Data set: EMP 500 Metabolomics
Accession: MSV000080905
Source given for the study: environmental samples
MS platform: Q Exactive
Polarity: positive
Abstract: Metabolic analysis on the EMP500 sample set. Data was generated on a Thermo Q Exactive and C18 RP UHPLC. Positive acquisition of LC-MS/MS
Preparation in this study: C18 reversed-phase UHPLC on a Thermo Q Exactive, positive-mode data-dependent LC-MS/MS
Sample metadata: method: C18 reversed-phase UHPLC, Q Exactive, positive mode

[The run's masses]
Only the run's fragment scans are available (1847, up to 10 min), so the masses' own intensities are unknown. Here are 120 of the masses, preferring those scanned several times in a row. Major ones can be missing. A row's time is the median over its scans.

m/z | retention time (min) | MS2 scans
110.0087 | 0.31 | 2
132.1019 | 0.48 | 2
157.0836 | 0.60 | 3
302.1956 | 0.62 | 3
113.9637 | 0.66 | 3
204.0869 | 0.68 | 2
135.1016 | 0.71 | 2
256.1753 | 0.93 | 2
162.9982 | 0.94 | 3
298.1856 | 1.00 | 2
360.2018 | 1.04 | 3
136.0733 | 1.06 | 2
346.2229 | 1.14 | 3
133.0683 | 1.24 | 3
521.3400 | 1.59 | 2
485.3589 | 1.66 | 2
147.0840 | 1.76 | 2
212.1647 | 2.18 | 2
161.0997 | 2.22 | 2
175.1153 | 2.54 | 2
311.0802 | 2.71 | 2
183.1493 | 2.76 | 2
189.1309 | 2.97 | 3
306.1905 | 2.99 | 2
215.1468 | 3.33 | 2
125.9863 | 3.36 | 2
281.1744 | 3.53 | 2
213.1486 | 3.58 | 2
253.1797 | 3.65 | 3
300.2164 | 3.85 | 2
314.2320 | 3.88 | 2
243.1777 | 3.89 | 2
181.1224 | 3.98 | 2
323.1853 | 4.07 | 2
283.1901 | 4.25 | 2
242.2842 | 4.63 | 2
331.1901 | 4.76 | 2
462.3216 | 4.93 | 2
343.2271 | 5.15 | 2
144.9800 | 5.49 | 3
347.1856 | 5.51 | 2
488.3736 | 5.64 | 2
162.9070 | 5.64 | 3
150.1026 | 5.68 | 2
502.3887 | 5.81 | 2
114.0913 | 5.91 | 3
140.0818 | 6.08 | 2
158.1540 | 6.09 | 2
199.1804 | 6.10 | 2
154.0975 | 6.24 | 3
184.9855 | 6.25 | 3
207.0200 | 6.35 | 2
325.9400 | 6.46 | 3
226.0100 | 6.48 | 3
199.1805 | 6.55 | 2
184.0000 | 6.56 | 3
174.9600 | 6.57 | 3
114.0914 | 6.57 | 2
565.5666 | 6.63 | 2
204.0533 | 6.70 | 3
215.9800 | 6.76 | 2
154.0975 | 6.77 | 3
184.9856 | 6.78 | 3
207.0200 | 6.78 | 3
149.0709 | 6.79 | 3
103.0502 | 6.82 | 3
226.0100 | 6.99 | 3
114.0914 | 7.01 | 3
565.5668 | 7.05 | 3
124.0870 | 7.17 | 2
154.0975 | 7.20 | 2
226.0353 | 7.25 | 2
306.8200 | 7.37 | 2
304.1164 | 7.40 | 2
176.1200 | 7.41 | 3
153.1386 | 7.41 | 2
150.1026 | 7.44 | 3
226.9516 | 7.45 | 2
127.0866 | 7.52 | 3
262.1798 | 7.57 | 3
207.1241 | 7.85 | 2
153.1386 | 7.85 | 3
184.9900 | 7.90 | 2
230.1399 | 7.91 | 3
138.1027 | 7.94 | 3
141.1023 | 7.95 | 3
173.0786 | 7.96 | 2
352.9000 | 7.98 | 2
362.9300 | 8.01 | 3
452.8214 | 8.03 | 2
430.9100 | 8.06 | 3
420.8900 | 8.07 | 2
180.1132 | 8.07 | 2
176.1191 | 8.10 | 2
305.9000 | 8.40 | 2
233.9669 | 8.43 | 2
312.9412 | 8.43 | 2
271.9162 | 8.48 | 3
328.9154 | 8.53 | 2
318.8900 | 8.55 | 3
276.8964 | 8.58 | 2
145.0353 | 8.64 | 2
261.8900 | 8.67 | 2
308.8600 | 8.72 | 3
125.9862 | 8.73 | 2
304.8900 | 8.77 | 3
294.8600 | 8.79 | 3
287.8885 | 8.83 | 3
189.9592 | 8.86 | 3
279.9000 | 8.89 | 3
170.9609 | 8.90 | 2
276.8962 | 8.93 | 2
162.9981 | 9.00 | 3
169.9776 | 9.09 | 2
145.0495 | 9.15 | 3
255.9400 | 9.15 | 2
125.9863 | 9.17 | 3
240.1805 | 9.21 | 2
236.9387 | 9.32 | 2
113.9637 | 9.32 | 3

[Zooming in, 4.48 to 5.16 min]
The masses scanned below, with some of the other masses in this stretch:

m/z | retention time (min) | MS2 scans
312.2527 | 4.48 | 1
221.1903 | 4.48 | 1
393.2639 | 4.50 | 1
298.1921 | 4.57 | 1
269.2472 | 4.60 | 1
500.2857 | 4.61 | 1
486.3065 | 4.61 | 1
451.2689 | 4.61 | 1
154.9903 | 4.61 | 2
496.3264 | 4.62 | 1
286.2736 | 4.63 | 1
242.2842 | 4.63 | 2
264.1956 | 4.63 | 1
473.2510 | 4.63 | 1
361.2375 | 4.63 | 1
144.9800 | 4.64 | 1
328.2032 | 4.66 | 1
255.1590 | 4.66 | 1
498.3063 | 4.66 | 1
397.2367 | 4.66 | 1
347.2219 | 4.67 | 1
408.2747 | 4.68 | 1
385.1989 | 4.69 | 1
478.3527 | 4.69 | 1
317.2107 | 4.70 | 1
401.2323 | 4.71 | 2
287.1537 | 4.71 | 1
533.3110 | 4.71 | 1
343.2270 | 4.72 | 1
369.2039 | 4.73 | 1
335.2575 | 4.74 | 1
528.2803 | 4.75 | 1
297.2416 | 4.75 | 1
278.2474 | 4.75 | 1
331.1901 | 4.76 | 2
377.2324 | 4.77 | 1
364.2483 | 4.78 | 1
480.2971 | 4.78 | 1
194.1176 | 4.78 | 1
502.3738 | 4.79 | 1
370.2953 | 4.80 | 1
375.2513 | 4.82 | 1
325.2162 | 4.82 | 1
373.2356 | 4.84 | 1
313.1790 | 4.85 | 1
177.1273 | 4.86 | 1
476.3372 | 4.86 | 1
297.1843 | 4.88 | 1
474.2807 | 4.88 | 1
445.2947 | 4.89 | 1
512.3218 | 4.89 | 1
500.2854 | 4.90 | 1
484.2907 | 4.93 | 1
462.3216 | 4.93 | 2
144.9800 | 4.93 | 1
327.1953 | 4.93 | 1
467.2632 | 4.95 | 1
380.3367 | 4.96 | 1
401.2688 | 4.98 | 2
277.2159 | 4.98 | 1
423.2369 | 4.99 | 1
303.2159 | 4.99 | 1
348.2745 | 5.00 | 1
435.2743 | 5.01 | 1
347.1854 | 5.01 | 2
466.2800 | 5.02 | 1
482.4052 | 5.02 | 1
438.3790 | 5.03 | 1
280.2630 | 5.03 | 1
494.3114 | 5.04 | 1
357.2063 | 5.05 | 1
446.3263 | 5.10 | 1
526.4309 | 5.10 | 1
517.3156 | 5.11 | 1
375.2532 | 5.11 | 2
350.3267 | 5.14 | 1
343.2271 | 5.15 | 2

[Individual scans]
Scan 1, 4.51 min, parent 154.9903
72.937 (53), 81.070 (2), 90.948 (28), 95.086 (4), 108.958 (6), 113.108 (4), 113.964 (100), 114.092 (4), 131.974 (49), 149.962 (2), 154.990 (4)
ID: Reads as inorganic or metal-containing ion.

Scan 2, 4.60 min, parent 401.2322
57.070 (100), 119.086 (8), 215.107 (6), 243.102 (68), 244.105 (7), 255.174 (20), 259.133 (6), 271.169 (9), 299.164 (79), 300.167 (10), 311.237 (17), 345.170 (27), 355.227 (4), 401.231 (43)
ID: Composition C24H33O5+; not identified further.
Fragment ions:
57.070 C4H9+
119.086 C9H11+
215.107 C14H15O2+ (C10H18O3 lost)
243.102 C15H15O3+ (C9H18O2 lost)
255.174 C18H23O+ (C6H10O4 lost)
259.133 C16H19O3+ (C8H14O2 lost)
271.169 C18H23O2+ (C6H10O3 lost)
299.164 C19H23O3+ (C5H10O2 lost)
311.237 C22H31O+ (C2H2O4 lost)
345.170 C20H25O5+ (C4H8 lost)
355.227 C23H31O3+ (CH2O2 lost)
401.231 C24H33O5+ precursor

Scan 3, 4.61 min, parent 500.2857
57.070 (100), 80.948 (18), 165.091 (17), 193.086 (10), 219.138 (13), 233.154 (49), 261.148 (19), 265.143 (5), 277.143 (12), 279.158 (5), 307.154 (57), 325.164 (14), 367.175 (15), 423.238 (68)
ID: Best ion formula, uncertain: C25H42NO9+.
Fragment ions:
57.070 C4H9+
165.091 C10H13O2+
193.086 C11H13O3+
219.138 C14H19O2+
233.154 C15H21O2+
261.148 C16H21O3+
265.143 C15H21O4+
277.143 C16H21O4+
279.158 C16H23O4+
307.154 C17H23O5+ (C8H19NO4 lost)
325.164 C17H25O6+ (C8H17NO3 lost)
367.175 C19H27O7+ (C6H15NO2 lost)
423.238 C23H35O7+ (C2H7NO2 lost)

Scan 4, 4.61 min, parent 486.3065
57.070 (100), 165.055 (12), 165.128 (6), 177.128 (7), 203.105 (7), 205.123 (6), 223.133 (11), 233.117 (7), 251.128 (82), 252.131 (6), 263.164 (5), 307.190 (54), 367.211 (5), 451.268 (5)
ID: C25H44NO8+; most likely C25H40O8 as [M+NH4]+. No structure assigned.
Fragment ions:
57.070 C4H9+
165.055 C9H9O3+
165.128 C11H17O+
177.128 C12H17O+
205.123 C13H17O2+
223.133 C13H19O3+
233.117 C14H17O3+
251.128 C14H19O4+
263.164 C16H23O3+
307.190 C18H27O4+ (C7H17NO4 lost)
367.211 C20H31O6+ (C5H13NO2 lost)
451.268 C25H39O7+ (H2O + NH3 lost)

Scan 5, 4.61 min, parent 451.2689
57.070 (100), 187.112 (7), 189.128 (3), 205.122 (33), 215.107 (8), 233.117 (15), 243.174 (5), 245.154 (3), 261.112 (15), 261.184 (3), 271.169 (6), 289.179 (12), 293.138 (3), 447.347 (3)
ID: Comes out with scan 4, and together they fit one molecule, C25H40O8, as [M+NH4]+ there and [M+H-H2O]+ here. The ion is then C25H39O7+.
Fragment ions:
57.070 C4H9+
187.112 C13H15O+
205.122 C13H17O2+
215.107 C14H15O2+
233.117 C14H17O3+
243.174 C17H23O+
261.112 C15H17O4+ (C10H22O3 lost)
271.169 C18H23O2+ (C7H16O5 lost)
289.179 C18H25O3+ (C7H14O4 lost)

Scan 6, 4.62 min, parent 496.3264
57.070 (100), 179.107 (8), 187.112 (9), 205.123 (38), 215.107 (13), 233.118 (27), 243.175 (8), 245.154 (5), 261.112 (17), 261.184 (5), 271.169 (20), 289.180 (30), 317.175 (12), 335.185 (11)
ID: C27H46NO7+; most likely C27H42O7 as [M+NH4]+. No structure assigned.
Fragment ions:
57.070 C4H9+
179.107 C11H15O2+
187.112 C13H15O+
205.123 C13H17O2+
215.107 C14H15O2+
233.118 C14H17O3+
243.175 C17H23O+
245.154 C16H21O2+
261.112 C15H17O4+
261.184 C17H25O2+
271.169 C18H23O2+
289.180 C18H25O3+
335.185 C19H27O5+ (C8H19NO2 lost)

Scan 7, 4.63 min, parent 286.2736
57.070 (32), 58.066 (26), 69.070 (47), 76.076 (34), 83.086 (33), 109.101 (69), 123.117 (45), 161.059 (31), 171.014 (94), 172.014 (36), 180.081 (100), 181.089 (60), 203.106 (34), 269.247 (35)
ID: Composition C17H36NO2+; not identified further.
Fragment ions:
57.070 C4H9+
69.070 C5H9+
83.086 C6H11+
109.101 C8H13+
123.117 C9H15+
269.247 C17H33O2+ (NH3 lost)

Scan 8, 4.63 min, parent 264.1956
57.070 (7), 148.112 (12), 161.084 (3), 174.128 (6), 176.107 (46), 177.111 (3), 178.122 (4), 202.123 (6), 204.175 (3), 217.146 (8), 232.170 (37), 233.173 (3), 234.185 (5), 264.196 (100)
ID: C16H26NO2+; most likely C16H25NO2 as [M+H]+. No structure assigned.
Fragment ions:
57.070 C4H9+
148.112 C10H14N+ (C6H12O2 lost)
174.128 C12H16N+ (C4H10O2 lost)
176.107 C11H14NO+ (C5H12O lost)
178.122 C11H16NO+ (C5H10O lost)
202.123 C13H16NO+
204.175 C14H22N+ (C2H4O2 lost)
217.146 C14H19NO+•
232.170 C15H22NO+ (CH4O lost)
234.185 C15H24NO+ (CH2O lost)
264.196 C16H26NO2+ precursor

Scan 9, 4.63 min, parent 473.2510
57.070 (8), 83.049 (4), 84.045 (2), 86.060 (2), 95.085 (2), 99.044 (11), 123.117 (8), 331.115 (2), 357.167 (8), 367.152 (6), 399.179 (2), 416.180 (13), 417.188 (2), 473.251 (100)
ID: Best ion formula, uncertain: C25H38NaO7+.
Fragment ions:
57.070 C4H9+
83.049 C5H7O+
95.085 C7H11+
99.044 C5H7O2+
123.117 C9H15+
331.115 C16H20NaO6+ (C9H18O lost)
357.167 C19H26NaO5+ (C6H12O2 lost)
399.179 C21H28NaO6+ (C4H10O lost)
416.180 C21H29NaO7+•
417.188 C21H30NaO7+ (C4H8 lost)
473.251 C25H38NaO7+ precursor

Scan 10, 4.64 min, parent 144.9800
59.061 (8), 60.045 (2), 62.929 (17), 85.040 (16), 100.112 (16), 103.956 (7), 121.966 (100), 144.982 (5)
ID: Not annotated.

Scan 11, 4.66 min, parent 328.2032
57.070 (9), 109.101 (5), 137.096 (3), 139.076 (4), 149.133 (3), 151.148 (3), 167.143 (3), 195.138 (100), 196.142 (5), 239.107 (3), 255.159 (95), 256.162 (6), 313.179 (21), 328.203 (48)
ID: Small ions: 109.101 C8H13+, 57.070 C4H9+.

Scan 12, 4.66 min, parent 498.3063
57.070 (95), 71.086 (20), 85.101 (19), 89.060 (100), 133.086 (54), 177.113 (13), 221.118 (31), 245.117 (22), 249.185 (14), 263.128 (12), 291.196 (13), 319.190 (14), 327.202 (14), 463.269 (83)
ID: C26H44NO8+; most likely C26H40O8 as [M+NH4]+. No structure assigned.
Fragment ions:
57.070 C4H9+
71.086 C5H11+
85.101 C6H13+
89.060 C4H9O2+
133.086 C6H13O3+
177.113 C8H17O4+
221.118 C13H17O3+
245.117 C15H17O3+
249.185 C16H25O2+
263.128 C15H19O4+
291.196 C18H27O3+
319.190 C19H27O4+ (C7H17NO4 lost)
327.202 C14H31O8+ (C12H13N lost)
463.269 C26H39O7+ (H2O + NH3 lost)

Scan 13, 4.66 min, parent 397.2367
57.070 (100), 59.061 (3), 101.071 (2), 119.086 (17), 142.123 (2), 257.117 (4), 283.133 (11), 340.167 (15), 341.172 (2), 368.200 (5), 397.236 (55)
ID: C23H34NaO4+; most likely C23H34O4 as [M+Na]+. No structure assigned. Another ion of the same compound would help confirm this.
Fragment ions:
57.070 C4H9+
119.086 C9H11+
257.117 C16H17O3+
397.236 C23H34NaO4+ precursor

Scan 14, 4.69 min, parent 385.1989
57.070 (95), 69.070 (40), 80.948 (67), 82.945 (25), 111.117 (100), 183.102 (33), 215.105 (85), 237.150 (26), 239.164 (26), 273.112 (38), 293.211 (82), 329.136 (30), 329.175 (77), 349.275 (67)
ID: C21H30NaO5+; most likely C21H30O5 as [M+Na]+. No structure assigned.
Fragment ions:
57.070 C4H9+
69.070 C5H9+
111.117 C8H15+
183.102 C10H15O3+
215.105 C12H16NaO2+ (C9H14O3 lost)
237.150 C14H21O3+ (C7H9NaO2 lost)
239.164 C14H23O3+ (C7H7NaO2 lost)
273.112 C16H17O4+
293.211 C18H29O3+ (C3HNaO2 lost)
329.136 C17H22NaO5+ (C4H8 lost)
329.175 C20H25O4+

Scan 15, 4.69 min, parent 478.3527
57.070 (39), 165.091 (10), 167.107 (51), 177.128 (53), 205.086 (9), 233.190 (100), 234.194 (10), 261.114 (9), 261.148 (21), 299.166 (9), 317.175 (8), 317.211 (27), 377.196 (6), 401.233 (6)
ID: C28H48NO5+; most likely C28H44O5 as [M+NH4]+. No structure assigned.
Fragment ions:
57.070 C4H9+
165.091 C10H13O2+
167.107 C10H15O2+
177.128 C12H17O+
205.086 C12H13O3+
233.190 C16H25O+
261.114 C15H17O4+
261.148 C16H21O3+
317.211 C20H29O3+ (C8H19NO2 lost)

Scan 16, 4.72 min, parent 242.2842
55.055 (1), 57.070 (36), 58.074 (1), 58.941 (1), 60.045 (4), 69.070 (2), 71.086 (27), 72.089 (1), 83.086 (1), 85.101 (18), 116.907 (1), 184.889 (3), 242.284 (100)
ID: Composition C16H36N+; not identified further. Likely class: Organonitrogen compounds.
Fragment ions:
57.070 C4H9+ (C12H27N lost)
69.070 C5H9+
71.086 C5H11+ (C11H25N lost)
85.101 C6H13+ (C10H23N lost)
242.284 C16H36N+ precursor

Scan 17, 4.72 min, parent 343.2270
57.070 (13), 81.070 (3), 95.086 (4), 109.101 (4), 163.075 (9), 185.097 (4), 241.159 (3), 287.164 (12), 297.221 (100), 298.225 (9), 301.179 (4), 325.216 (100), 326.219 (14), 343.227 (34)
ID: Composition C22H31O3+; not identified further.
Fragment ions:
57.070 C4H9+
163.075 C10H11O2+ (C12H20O lost)
185.097 C13H13O+ (C9H18O2 lost)
287.164 C18H23O3+ (C4H8 lost)
297.221 C21H29O+ (CH2O2 lost)
325.216 C22H29O2+ (H2O lost)
343.227 C22H31O3+ precursor

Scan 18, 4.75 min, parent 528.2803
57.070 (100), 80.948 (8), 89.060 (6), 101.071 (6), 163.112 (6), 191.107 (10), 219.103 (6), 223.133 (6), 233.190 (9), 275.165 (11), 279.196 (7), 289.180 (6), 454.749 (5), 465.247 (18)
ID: C26H42NO10+; most likely C26H38O10 as [M+NH4]+. No structure assigned. This scan alone may not settle the call.
Fragment ions:
57.070 C4H9+
89.060 C4H9O2+
163.112 C11H15O+
191.107 C12H15O2+
223.133 C13H19O3+
233.190 C16H25O+
275.165 C17H23O3+
279.196 C17H27O3+
289.180 C18H25O3+
465.247 C25H37O8+ (CH5NO2 lost)

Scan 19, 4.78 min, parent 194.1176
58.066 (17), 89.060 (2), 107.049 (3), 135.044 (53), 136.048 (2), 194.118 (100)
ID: C11H16NO2+; most likely C11H16NO2 as [M]+. No structure assigned.
Chance of each structure for C11H16NO2 [M]+:
(4-carboxyphenyl)methyl-trimethylazanium, C[N+](C)(C)Cc1ccc(C(=O)O)cc1 0.57
(3-carboxyphenyl)methyl-trimethylazanium, C[N+](C)(C)Cc1cccc(C(=O)O)c1 0.06
something else 0.37
Fragment ions:
58.066 C3H8N+ (C8H8O2 lost)
107.049 C7H7O+ (C4H9NO lost)
135.044 C8H7O2+ (C3H9N lost)
194.118 C11H16NO2+ precursor

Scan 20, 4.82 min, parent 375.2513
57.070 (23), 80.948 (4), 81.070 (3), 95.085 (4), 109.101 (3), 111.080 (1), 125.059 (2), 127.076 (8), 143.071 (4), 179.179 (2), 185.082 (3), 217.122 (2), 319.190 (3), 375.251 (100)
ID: Best ion formula, uncertain: C21H36NaO4+. This scan alone may not settle the call.
Chance of each structure for C21H36O4 [M+Na]+:
ethyl 5-tetradecoxyfuran-2-carboxylate, CCCCCCCCCCCCCCOc1ccc(C(=O)OCC)o1 0.17
something else 0.83
Fragment ions:
57.070 C4H9+
81.070 C6H9+
95.085 C7H11+
109.101 C8H13+
111.080 C7H11O+
125.059 C7H9O2+
127.076 C7H11O2+
143.071 C7H11O3+
179.179 C13H23+ (C8H13NaO4 lost)
185.082 C9H13O4+ (C12H23Na lost)
375.251 C21H36NaO4+ precursor

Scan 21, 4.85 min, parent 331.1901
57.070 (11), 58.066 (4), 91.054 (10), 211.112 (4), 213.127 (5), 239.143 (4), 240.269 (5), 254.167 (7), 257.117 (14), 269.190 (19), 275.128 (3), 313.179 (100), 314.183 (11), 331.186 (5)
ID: Composition C20H27O4+; not identified further.
Fragment ions:
57.070 C4H9+
91.054 C7H7+
211.112 C15H15O+ (C5H12O3 lost)
213.127 C15H17O+ (C5H10O3 lost)
257.117 C16H17O3+ (C4H10O lost)
269.190 C19H25O+ (CH2O3 lost)
313.179 C20H25O3+ (H2O lost)

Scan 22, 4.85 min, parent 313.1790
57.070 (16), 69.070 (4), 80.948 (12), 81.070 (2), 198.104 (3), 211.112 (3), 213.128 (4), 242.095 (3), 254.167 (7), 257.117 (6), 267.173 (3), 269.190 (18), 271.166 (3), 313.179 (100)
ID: C20H25O3+; most likely C20H24O3 as [M+H]+. No structure assigned.
Fragment ions:
57.070 C4H9+
69.070 C5H9+
81.070 C6H9+
198.104 C14H14O+•
211.112 C15H15O+ (C5H10O2 lost)
213.128 C15H17O+ (C5H8O2 lost)
242.095 C15H14O3+•
254.167 C18H22O+•
257.117 C16H17O3+ (C4H8 lost)
267.173 C19H23O+ (CH2O2 lost)
269.190 C19H25O+ (CO2 lost)
313.179 C20H25O3+ precursor

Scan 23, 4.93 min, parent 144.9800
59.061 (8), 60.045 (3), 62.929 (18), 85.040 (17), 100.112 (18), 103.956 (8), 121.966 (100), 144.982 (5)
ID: Unassigned.

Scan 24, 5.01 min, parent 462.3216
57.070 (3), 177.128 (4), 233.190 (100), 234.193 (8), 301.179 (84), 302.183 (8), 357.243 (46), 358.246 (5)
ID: Best ion formula, uncertain: C27H44NO5+.
Fragment ions:
177.128 C12H17O+
233.190 C16H25O+
301.179 C19H25O3+ (C8H19NO2 lost)
357.243 C23H33O3+ (C4H11NO2 lost)

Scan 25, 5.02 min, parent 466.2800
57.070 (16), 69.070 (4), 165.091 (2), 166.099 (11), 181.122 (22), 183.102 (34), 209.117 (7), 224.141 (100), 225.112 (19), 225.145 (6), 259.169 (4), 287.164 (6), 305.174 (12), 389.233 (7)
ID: C25H40NO7+; most likely C25H36O7 as [M+NH4]+. No structure assigned.
Fragment ions:
57.070 C4H9+
69.070 C5H9+
166.099 C10H14O2+•
181.122 C11H17O2+
183.102 C10H15O3+
209.117 C12H17O3+
224.141 C13H20O3+•
225.112 C12H17O4+
259.169 C17H23O2+
287.164 C18H23O3+ (C7H17NO4 lost)
305.174 C18H25O4+ (C7H15NO3 lost)
389.233 C23H33O5+ (C2H7NO2 lost)

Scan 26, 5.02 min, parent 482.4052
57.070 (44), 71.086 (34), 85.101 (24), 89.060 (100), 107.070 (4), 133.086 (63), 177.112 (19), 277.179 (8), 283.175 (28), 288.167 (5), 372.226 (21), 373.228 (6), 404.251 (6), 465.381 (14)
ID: C25H56NO7+; most likely C25H52O7 as [M+NH4]+. No structure assigned.
Fragment ions:
57.070 C4H9+
71.086 C5H11+
85.101 C6H13+
283.175 C12H27O7+ (C13H29N lost)
465.381 C25H53O7+ (NH3 lost)

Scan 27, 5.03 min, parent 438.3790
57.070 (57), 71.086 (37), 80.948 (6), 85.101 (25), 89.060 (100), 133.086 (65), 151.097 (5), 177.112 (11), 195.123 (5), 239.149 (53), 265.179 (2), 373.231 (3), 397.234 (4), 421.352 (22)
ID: C23H52NO6+; most likely C23H48O6 as [M+NH4]+. No structure assigned.
Fragment ions:
57.070 C4H9+
71.086 C5H11+
85.101 C6H13+
151.097 C6H15O4+
195.123 C8H19O5+
239.149 C10H23O6+ (C13H29N lost)
421.352 C23H49O6+ (NH3 lost)

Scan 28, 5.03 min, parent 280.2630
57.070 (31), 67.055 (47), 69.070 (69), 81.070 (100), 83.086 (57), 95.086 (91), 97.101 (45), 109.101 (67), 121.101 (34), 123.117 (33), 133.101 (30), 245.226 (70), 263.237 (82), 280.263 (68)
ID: Tentatively the lipid FA 18:2 amide (C18H33NO, [M+H]+).
Fragment ions:
57.070 C4H9+
67.055 C5H7+
69.070 C5H9+
81.070 C6H9+ (C12H25NO lost)
83.086 C6H11+ (C12H23NO lost)
95.086 C7H11+ (C11H23NO lost)
97.101 C7H13+ (C11H21NO lost)
109.101 C8H13+ (C10H21NO lost)
121.101 C9H13+ (C9H21NO lost)
123.117 C9H15+ (C9H19NO lost)
133.101 C10H13+
245.226 C18H29+ (H2O + NH3 lost)
263.237 C18H31O+ (NH3 lost)
280.263 C18H34NO+ precursor

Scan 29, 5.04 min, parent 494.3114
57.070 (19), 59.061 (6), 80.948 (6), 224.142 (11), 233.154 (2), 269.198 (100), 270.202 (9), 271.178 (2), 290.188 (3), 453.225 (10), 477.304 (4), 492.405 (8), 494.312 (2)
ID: Small ions: 59.061 C2H7N2+, 57.070 C4H9+. Ranked ion formulas (unconfirmed): C27H44NO7+, score 0.31.

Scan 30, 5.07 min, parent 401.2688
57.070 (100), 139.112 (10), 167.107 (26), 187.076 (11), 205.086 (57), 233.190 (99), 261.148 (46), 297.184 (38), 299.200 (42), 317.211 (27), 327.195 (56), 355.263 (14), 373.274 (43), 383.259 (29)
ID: Composition C25H37O4+; not identified further.
Fragment ions:
57.070 C4H9+
139.112 C9H15O+
167.107 C10H15O2+
187.076 C12H11O2+
205.086 C12H13O3+ (C13H24O lost)
233.190 C16H25O+ (C9H12O3 lost)
261.148 C16H21O3+ (C9H16O lost)
297.184 C20H25O2+ (C5H12O2 lost)
299.200 C20H27O2+ (C5H10O2 lost)
317.211 C20H29O3+ (C5H8O lost)
327.195 C21H27O3+ (C4H10O lost)
355.263 C24H35O2+ (CH2O2 lost)
373.274 C24H37O3+ (CO lost)
383.259 C25H35O3+ (H2O lost)

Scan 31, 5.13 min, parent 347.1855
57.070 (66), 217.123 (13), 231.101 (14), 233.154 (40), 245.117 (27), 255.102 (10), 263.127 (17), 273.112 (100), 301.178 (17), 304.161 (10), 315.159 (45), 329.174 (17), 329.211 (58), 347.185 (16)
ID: Composition C20H27O5+; not identified further.
Fragment ions:
57.070 C4H9+
217.123 C14H17O2+ (C6H10O3 lost)
231.101 C14H15O3+ (C6H12O2 lost)
233.154 C15H21O2+ (C5H6O3 lost)
245.117 C15H17O3+ (C5H10O2 lost)
263.127 C15H19O4+ (C5H8O lost)
273.112 C16H17O4+ (C4H10O lost)
301.178 C19H25O3+ (CH2O2 lost)
315.159 C19H23O4+ (CH4O lost)
329.174 C20H25O4+ (H2O lost)
347.185 C20H27O5+ precursor

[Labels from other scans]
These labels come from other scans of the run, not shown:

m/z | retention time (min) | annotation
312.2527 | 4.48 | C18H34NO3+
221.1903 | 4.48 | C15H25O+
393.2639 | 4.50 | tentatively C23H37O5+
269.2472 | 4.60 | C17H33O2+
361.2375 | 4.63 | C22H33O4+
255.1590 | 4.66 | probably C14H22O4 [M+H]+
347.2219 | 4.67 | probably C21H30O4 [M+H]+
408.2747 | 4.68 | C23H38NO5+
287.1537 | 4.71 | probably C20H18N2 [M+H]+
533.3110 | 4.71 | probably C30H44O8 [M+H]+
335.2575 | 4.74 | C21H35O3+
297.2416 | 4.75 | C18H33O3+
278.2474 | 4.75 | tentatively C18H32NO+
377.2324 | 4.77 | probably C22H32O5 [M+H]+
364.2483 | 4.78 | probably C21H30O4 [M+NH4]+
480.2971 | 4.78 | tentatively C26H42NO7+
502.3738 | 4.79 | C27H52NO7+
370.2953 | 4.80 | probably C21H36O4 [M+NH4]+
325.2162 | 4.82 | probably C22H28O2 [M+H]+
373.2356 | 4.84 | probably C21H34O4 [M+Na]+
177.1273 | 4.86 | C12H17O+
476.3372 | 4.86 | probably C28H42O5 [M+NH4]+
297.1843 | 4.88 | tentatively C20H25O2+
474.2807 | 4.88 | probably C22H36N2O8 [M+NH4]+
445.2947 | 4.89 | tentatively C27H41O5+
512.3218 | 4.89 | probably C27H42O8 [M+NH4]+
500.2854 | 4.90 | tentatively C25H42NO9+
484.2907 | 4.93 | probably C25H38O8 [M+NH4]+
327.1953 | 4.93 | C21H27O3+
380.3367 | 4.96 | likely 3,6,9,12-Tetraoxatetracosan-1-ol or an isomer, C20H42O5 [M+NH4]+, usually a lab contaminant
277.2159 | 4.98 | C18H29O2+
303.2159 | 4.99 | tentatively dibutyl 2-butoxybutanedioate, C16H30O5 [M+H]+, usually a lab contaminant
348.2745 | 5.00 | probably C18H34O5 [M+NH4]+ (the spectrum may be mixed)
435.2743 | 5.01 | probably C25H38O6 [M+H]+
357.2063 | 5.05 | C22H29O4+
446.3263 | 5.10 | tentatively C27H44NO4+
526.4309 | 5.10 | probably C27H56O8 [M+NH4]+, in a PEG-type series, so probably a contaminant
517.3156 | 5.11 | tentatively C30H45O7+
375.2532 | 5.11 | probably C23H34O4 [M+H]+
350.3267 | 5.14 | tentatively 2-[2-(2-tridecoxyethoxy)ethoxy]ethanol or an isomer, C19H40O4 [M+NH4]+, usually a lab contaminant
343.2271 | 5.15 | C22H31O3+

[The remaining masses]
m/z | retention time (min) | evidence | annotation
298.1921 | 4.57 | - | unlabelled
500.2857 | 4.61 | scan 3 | tentatively C25H42NO9+
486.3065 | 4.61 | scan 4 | probably C25H40O8 [M+NH4]+
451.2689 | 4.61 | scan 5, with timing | probably [M+H-H2O]+ of the molecule that gives 486.3065 (C25H40O8)
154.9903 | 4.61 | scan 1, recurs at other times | probably an inorganic or metal-containing ion (perhaps background, or a peak's tail)
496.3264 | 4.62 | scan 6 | probably C27H42O7 [M+NH4]+
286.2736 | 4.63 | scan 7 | C17H36NO2+
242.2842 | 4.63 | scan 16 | C16H36N+
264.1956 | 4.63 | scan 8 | probably C16H25NO2 [M+H]+
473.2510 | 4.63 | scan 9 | tentatively C25H38NaO7+
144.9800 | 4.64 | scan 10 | unlabelled
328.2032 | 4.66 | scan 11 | unlabelled
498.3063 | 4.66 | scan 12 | probably C26H40O8 [M+NH4]+
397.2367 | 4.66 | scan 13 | probably C23H34O4 [M+Na]+
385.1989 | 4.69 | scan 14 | probably C21H30O5 [M+Na]+
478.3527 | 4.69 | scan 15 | probably C28H44O5 [M+NH4]+
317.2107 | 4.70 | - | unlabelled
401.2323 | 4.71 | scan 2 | C24H33O5+
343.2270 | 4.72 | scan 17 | C22H31O3+
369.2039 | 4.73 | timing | probably [M+Na]+ of the molecule that gives 347.2219 (C21H30O4)
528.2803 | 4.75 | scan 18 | probably C26H38O10 [M+NH4]+
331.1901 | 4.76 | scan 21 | C20H27O4+
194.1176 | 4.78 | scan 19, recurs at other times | probably C11H16NO2 [M]+ (perhaps background, or a peak's tail)
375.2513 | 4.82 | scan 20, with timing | probably [M+Na]+ of the molecule that gives 370.2953 (C21H36O4)
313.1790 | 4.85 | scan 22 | probably C20H24O3 [M+H]+
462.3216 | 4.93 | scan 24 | tentatively C27H44NO5+
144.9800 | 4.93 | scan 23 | unlabelled
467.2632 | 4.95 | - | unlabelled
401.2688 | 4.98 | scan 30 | C25H37O4+
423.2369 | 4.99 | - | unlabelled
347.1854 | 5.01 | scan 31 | C20H27O5+
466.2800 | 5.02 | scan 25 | probably C25H36O7 [M+NH4]+
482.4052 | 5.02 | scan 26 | probably C25H52O7 [M+NH4]+, in a PEG-type series, so probably a contaminant
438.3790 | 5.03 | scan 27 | probably C23H48O6 [M+NH4]+, in a PEG-type series, so probably a contaminant
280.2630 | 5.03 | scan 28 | tentatively FA 18:2 amide, C18H33NO [M+H]+
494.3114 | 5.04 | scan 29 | unlabelled

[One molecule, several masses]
- At 4.61 min, 2 masses probably come from one molecule, C25H40O8: 486.3065 [M+NH4]+ and 451.2689 [M+H-H2O]+.
- At 4.67 min, 2 masses probably come from one molecule, C21H30O4: 347.2219 [M+H]+ and 369.2039 [M+Na]+.
- At 4.80 min, 2 masses probably come from one molecule, C21H36O4: 370.2953 [M+NH4]+ and 375.2513 [M+Na]+.